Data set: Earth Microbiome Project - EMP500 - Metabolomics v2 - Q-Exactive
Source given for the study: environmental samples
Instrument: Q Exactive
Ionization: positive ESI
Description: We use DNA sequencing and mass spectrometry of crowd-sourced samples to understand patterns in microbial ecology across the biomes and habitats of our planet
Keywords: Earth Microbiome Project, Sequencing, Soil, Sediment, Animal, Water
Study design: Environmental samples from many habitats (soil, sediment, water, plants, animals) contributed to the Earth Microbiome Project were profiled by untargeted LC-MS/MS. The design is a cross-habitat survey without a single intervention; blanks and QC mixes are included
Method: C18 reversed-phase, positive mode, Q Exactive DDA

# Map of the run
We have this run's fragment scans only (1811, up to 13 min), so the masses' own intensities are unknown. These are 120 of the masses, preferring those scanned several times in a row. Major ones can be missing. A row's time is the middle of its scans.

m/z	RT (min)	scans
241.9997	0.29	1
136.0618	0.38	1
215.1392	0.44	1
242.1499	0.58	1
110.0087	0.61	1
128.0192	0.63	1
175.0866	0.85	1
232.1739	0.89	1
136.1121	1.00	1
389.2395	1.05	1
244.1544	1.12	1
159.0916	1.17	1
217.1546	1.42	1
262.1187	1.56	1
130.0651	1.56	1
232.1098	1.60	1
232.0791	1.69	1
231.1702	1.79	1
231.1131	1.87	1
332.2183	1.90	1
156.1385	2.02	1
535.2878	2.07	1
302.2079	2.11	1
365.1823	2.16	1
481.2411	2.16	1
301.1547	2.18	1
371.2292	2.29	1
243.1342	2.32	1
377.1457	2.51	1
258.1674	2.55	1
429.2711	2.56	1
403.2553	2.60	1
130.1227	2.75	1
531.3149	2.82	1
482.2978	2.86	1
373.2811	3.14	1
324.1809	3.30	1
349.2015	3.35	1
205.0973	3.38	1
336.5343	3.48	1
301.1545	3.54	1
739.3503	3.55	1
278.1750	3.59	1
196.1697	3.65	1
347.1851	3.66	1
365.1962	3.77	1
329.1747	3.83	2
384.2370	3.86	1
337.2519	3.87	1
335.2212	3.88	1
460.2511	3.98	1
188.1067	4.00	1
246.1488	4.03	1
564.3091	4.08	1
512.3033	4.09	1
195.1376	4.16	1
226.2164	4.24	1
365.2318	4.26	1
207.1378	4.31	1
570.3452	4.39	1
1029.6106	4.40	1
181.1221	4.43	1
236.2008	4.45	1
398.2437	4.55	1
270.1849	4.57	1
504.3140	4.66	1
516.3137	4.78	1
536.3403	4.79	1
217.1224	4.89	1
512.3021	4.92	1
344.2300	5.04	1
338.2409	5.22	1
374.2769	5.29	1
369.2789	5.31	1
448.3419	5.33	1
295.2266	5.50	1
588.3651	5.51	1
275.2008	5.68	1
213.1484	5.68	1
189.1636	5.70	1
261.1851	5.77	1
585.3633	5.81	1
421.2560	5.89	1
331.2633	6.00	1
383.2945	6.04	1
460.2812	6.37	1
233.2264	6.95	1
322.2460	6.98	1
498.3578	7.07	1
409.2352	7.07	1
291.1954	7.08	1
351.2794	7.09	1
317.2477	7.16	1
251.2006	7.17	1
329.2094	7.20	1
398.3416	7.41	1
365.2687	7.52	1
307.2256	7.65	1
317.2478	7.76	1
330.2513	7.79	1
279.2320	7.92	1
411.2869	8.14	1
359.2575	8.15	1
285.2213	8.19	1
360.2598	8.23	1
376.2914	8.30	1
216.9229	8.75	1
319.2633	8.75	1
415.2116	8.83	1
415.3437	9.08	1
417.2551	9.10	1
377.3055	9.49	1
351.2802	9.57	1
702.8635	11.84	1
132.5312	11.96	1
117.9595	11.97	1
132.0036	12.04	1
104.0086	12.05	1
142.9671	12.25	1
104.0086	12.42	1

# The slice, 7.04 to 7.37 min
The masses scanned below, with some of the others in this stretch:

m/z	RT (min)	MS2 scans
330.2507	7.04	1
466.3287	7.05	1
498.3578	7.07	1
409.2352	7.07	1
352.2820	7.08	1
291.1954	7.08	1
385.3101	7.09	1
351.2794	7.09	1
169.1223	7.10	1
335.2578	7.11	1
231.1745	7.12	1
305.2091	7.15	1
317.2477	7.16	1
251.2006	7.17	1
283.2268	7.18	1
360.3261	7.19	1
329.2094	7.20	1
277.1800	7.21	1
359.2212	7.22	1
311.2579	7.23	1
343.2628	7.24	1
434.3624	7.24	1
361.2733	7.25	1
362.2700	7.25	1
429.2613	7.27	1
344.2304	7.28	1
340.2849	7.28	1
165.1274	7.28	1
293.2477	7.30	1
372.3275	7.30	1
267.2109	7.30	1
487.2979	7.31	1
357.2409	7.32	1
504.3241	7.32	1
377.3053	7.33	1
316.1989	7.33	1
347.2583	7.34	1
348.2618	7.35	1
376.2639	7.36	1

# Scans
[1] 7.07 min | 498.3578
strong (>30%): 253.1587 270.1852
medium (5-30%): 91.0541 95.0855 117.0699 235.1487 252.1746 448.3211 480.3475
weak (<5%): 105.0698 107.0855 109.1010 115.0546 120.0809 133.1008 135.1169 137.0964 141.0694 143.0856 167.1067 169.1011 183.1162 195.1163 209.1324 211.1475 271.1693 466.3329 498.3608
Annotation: Fragments: 270.1852 C18H24NO+, 253.1587 C18H21O+. The ion is C31H48NO4+. (p = 0.97)

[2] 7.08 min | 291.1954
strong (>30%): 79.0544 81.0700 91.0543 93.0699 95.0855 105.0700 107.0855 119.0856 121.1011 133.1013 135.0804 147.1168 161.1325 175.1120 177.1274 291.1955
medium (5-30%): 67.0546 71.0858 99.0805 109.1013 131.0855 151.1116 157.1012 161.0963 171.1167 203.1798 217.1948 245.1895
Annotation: Assigned product ions: 177.1274 C12H17O+, 135.0804 C9H11O+, 119.0856 C9H11+, 93.0699 C7H9+, 81.0700 C6H9+, 79.0544 C6H7+. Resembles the [M+H-H2O]+ spectrum of FA 18:4;O (m/z 275.2006); the precursor differs by +O. Ion formula C18H27O3+. The link is tentative.

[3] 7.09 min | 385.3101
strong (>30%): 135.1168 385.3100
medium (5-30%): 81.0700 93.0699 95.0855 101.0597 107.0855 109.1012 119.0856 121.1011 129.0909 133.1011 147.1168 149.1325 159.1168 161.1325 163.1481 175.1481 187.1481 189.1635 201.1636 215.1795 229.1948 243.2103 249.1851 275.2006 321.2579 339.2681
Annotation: The ion is C26H41O2+. (p = 1.00) Class: Steroids and steroid derivatives.

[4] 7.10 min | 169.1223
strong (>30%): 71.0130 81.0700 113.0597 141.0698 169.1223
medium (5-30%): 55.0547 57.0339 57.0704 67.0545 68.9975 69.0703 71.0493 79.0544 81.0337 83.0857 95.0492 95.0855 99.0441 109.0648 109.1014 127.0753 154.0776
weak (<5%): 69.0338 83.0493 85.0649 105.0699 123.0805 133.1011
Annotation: The ion is C10H17O2+. (p = 1.00)

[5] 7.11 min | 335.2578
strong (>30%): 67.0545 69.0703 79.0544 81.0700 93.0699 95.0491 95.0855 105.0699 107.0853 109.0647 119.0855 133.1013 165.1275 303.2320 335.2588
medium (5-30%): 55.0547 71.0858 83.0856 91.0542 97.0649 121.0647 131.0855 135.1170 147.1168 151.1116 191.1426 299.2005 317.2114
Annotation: Assigned ions: 93.0699 C7H9+, 81.0700 C6H9+. The ion is C21H35O3+. (p = 0.96)

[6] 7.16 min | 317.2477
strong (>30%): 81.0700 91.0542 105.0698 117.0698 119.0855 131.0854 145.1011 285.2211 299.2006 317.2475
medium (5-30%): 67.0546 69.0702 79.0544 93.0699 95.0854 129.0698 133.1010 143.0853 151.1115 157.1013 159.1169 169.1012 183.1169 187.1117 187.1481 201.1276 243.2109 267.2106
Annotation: The ion is C21H33O2+. (p = 1.00)

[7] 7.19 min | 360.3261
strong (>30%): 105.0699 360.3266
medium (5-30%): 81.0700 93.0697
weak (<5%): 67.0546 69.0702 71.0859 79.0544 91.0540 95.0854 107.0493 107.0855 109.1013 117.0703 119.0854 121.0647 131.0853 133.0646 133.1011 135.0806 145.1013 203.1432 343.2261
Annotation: The ion is C24H42NO+. (p = 0.97)

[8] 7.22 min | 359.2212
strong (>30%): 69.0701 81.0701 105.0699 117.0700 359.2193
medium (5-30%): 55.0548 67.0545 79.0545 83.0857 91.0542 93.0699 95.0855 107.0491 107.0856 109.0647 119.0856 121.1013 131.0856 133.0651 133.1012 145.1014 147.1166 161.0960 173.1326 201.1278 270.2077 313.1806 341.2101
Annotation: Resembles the [M+H]+ spectrum of 7-ethenyl-1,4a,7-trimethyl-6-oxo-2,3,4,8,8a,9,10,10a-octahydrophenanthrene-1-carboxylic acid (C=CC1(C)CC2CCC3C(C)(C(=O)O)CCCC3(C)C2=CC1=O, m/z 317.2111); the precursor differs by +C2H2O. Likely C22H30O4, observed as [M+H]+. Treat the relationship as a lead only.

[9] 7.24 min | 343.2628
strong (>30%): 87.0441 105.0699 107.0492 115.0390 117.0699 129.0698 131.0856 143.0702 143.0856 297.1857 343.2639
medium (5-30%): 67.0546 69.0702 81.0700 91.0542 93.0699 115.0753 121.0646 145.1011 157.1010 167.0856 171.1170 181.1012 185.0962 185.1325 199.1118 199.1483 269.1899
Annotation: Fragment formulas: 129.0698 C10H9+, 87.0441 C4H7O2+. The ion is C23H35O2+. (p = 1.00)

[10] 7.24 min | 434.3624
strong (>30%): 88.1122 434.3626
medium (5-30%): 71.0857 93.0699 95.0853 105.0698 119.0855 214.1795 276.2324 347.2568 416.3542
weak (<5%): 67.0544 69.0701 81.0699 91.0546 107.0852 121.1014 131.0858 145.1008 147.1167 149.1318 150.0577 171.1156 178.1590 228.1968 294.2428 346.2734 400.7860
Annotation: Peaks explained: 276.2324 C18H30NO+, 105.0698 C8H9+, 95.0853 C7H11+, 93.0699 C7H9+, 88.1122 C5H14N+, 71.0857 C5H11+. The ion is C27H48NO3+. (p = 0.98).
Ranked candidates for C27H47NO3 [M+H]+: CC(C)CCNC(=O)C(C)C1CCC2C3C(O)CC4CC(O)CCC4(C)C3CCC12C (in silico), p=0.06; CC(C)CCCC(C)C1CCC2C3CC(=NO)C4CC(O)C(O)CC4(C)C3CCC12C, p=0.04; CC(C)CCNC(=O)C(C)C1CCC2C3CCC4CC(O)CCC4(C)C3CC(O)C12C (in silico), p=0.03; something else, p=0.87

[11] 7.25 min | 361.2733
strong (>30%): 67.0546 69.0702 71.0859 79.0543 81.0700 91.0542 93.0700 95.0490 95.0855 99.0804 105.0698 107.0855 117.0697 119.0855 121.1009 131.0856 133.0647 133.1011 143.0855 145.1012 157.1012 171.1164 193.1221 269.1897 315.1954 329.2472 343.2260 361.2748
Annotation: The ion is C23H37O3+. (p = 1.00)

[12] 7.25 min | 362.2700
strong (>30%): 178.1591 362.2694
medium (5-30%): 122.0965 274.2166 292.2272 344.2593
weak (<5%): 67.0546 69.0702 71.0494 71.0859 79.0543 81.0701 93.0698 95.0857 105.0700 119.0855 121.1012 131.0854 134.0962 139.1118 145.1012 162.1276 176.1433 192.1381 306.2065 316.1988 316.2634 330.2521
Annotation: The ion is C22H36NO3+. (p = 0.99)

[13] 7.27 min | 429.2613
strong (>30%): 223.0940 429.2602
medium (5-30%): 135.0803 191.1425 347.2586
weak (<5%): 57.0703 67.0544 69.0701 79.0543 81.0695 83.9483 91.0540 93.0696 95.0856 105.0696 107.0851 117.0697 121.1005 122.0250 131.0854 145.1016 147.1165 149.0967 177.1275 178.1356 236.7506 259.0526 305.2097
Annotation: Peaks explained: 347.2586 C22H35O3+, 223.0940 C10H16NaO4+, 191.1425 C13H19O+, 135.0803 C9H11O+. Best ion formula, uncertain: C24H38NaO5+. (p = 0.73)

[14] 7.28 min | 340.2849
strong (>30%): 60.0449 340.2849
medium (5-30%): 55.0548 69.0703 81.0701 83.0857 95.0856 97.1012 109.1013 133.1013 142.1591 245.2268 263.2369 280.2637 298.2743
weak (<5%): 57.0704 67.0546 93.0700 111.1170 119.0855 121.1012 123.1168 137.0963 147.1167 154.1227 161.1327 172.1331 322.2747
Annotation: The ion is C20H38NO3+. (p = 1.00)

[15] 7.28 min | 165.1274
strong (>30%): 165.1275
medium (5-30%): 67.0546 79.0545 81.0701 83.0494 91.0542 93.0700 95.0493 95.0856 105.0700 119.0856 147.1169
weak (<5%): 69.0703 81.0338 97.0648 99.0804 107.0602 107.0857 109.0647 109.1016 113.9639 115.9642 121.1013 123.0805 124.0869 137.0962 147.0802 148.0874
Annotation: Fragment formulas: 147.1169 C11H15+, 119.0856 C9H11+, 81.0701 C6H9+. The ion is C11H17O+. (p = 1.00) Class: Organooxygen compounds.

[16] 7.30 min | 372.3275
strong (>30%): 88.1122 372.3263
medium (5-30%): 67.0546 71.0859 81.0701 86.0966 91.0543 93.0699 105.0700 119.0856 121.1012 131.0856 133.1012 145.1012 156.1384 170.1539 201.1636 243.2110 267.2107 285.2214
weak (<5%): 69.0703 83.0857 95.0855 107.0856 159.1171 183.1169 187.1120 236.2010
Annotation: C25H41NO, [M+H]+: *NCCCCC with * = one 20:5 acyl chain or an isomer (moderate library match). Double-bond position and branching are not determined.

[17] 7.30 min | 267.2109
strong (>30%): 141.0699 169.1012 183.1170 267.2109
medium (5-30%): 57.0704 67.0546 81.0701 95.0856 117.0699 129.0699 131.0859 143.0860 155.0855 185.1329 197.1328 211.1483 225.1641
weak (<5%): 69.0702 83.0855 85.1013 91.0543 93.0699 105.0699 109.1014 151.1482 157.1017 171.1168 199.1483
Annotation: The ion is C20H27+. (p = 0.98)

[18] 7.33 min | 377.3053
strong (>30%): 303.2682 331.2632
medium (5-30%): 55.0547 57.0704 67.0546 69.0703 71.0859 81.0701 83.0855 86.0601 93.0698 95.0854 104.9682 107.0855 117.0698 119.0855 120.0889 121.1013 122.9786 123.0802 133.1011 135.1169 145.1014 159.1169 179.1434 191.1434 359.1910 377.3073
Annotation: The ion is C24H41O3+. (p = 0.98)

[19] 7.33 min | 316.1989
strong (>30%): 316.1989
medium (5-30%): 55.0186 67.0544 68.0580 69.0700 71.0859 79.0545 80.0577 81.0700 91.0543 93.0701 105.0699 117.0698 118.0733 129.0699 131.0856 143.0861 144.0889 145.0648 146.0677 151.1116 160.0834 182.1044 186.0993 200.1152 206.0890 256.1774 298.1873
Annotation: Mass differences fit H2O to 298.1873, C2H4O2 to 256.1774. Best ion formula, uncertain: C20H27O3+. What was isolated is the M+1 isotope of that ion. (p = 0.75)

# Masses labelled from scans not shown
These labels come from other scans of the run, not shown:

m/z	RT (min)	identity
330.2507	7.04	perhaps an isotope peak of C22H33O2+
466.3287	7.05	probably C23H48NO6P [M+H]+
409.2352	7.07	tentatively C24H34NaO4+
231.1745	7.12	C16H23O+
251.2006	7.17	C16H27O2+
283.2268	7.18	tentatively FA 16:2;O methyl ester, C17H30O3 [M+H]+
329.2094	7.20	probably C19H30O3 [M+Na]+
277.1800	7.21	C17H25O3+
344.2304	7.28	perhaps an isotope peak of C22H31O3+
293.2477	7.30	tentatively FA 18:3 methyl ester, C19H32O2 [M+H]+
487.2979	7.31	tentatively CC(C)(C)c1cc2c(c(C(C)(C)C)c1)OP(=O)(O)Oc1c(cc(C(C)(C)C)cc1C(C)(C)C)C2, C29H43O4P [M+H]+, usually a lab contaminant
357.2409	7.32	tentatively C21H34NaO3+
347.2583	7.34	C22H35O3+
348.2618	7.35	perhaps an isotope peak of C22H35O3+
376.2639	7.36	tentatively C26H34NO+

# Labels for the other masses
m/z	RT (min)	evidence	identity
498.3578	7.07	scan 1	C31H48NO4+
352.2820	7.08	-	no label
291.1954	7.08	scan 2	C18H27O3+
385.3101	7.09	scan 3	C26H41O2+
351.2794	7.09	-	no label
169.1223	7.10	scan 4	C10H17O2+
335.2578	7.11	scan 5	C21H35O3+
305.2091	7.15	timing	probably [M+Na]+ of the molecule that gives 283.2268 (tentatively FA 16:2;O methyl ester)
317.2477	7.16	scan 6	C21H33O2+
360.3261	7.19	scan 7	C24H42NO+
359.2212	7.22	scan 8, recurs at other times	probably C22H30O4 [M+H]+ (perhaps background, or a peak's tail)
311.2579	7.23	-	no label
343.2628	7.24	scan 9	C23H35O2+
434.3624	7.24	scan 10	C27H48NO3+
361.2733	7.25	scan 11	C23H37O3+
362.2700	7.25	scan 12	C22H36NO3+
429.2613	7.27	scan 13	tentatively C24H38NaO5+
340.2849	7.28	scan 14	C20H38NO3+
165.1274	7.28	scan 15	C11H17O+
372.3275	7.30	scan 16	probably C25H41NO [M+H]+
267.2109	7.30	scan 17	C20H27+
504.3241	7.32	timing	probably [M+NH4]+ of the molecule that gives 487.2979 (C29H43O4P), usually a lab contaminant
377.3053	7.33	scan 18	C24H41O3+
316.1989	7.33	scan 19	perhaps an isotope peak of C20H27O3+

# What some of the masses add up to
- At 7.18 min, 2 masses probably come from one molecule, tentatively FA 16:2;O methyl ester (C17H30O3): 283.2268 [M+H]+ and 305.2091 [M+Na]+.
- At 7.31 min, 2 masses probably come from one molecule, tentatively CC(C)(C)c1cc2c(c(C(C)(C)C)c1)OP(=O)(O)Oc1c(cc(C(C)(C)C)cc1C(C)(C)C)C2 (C29H43O4P), usually a lab contaminant: 487.2979 [M+H]+ and 504.3241 [M+NH4]+.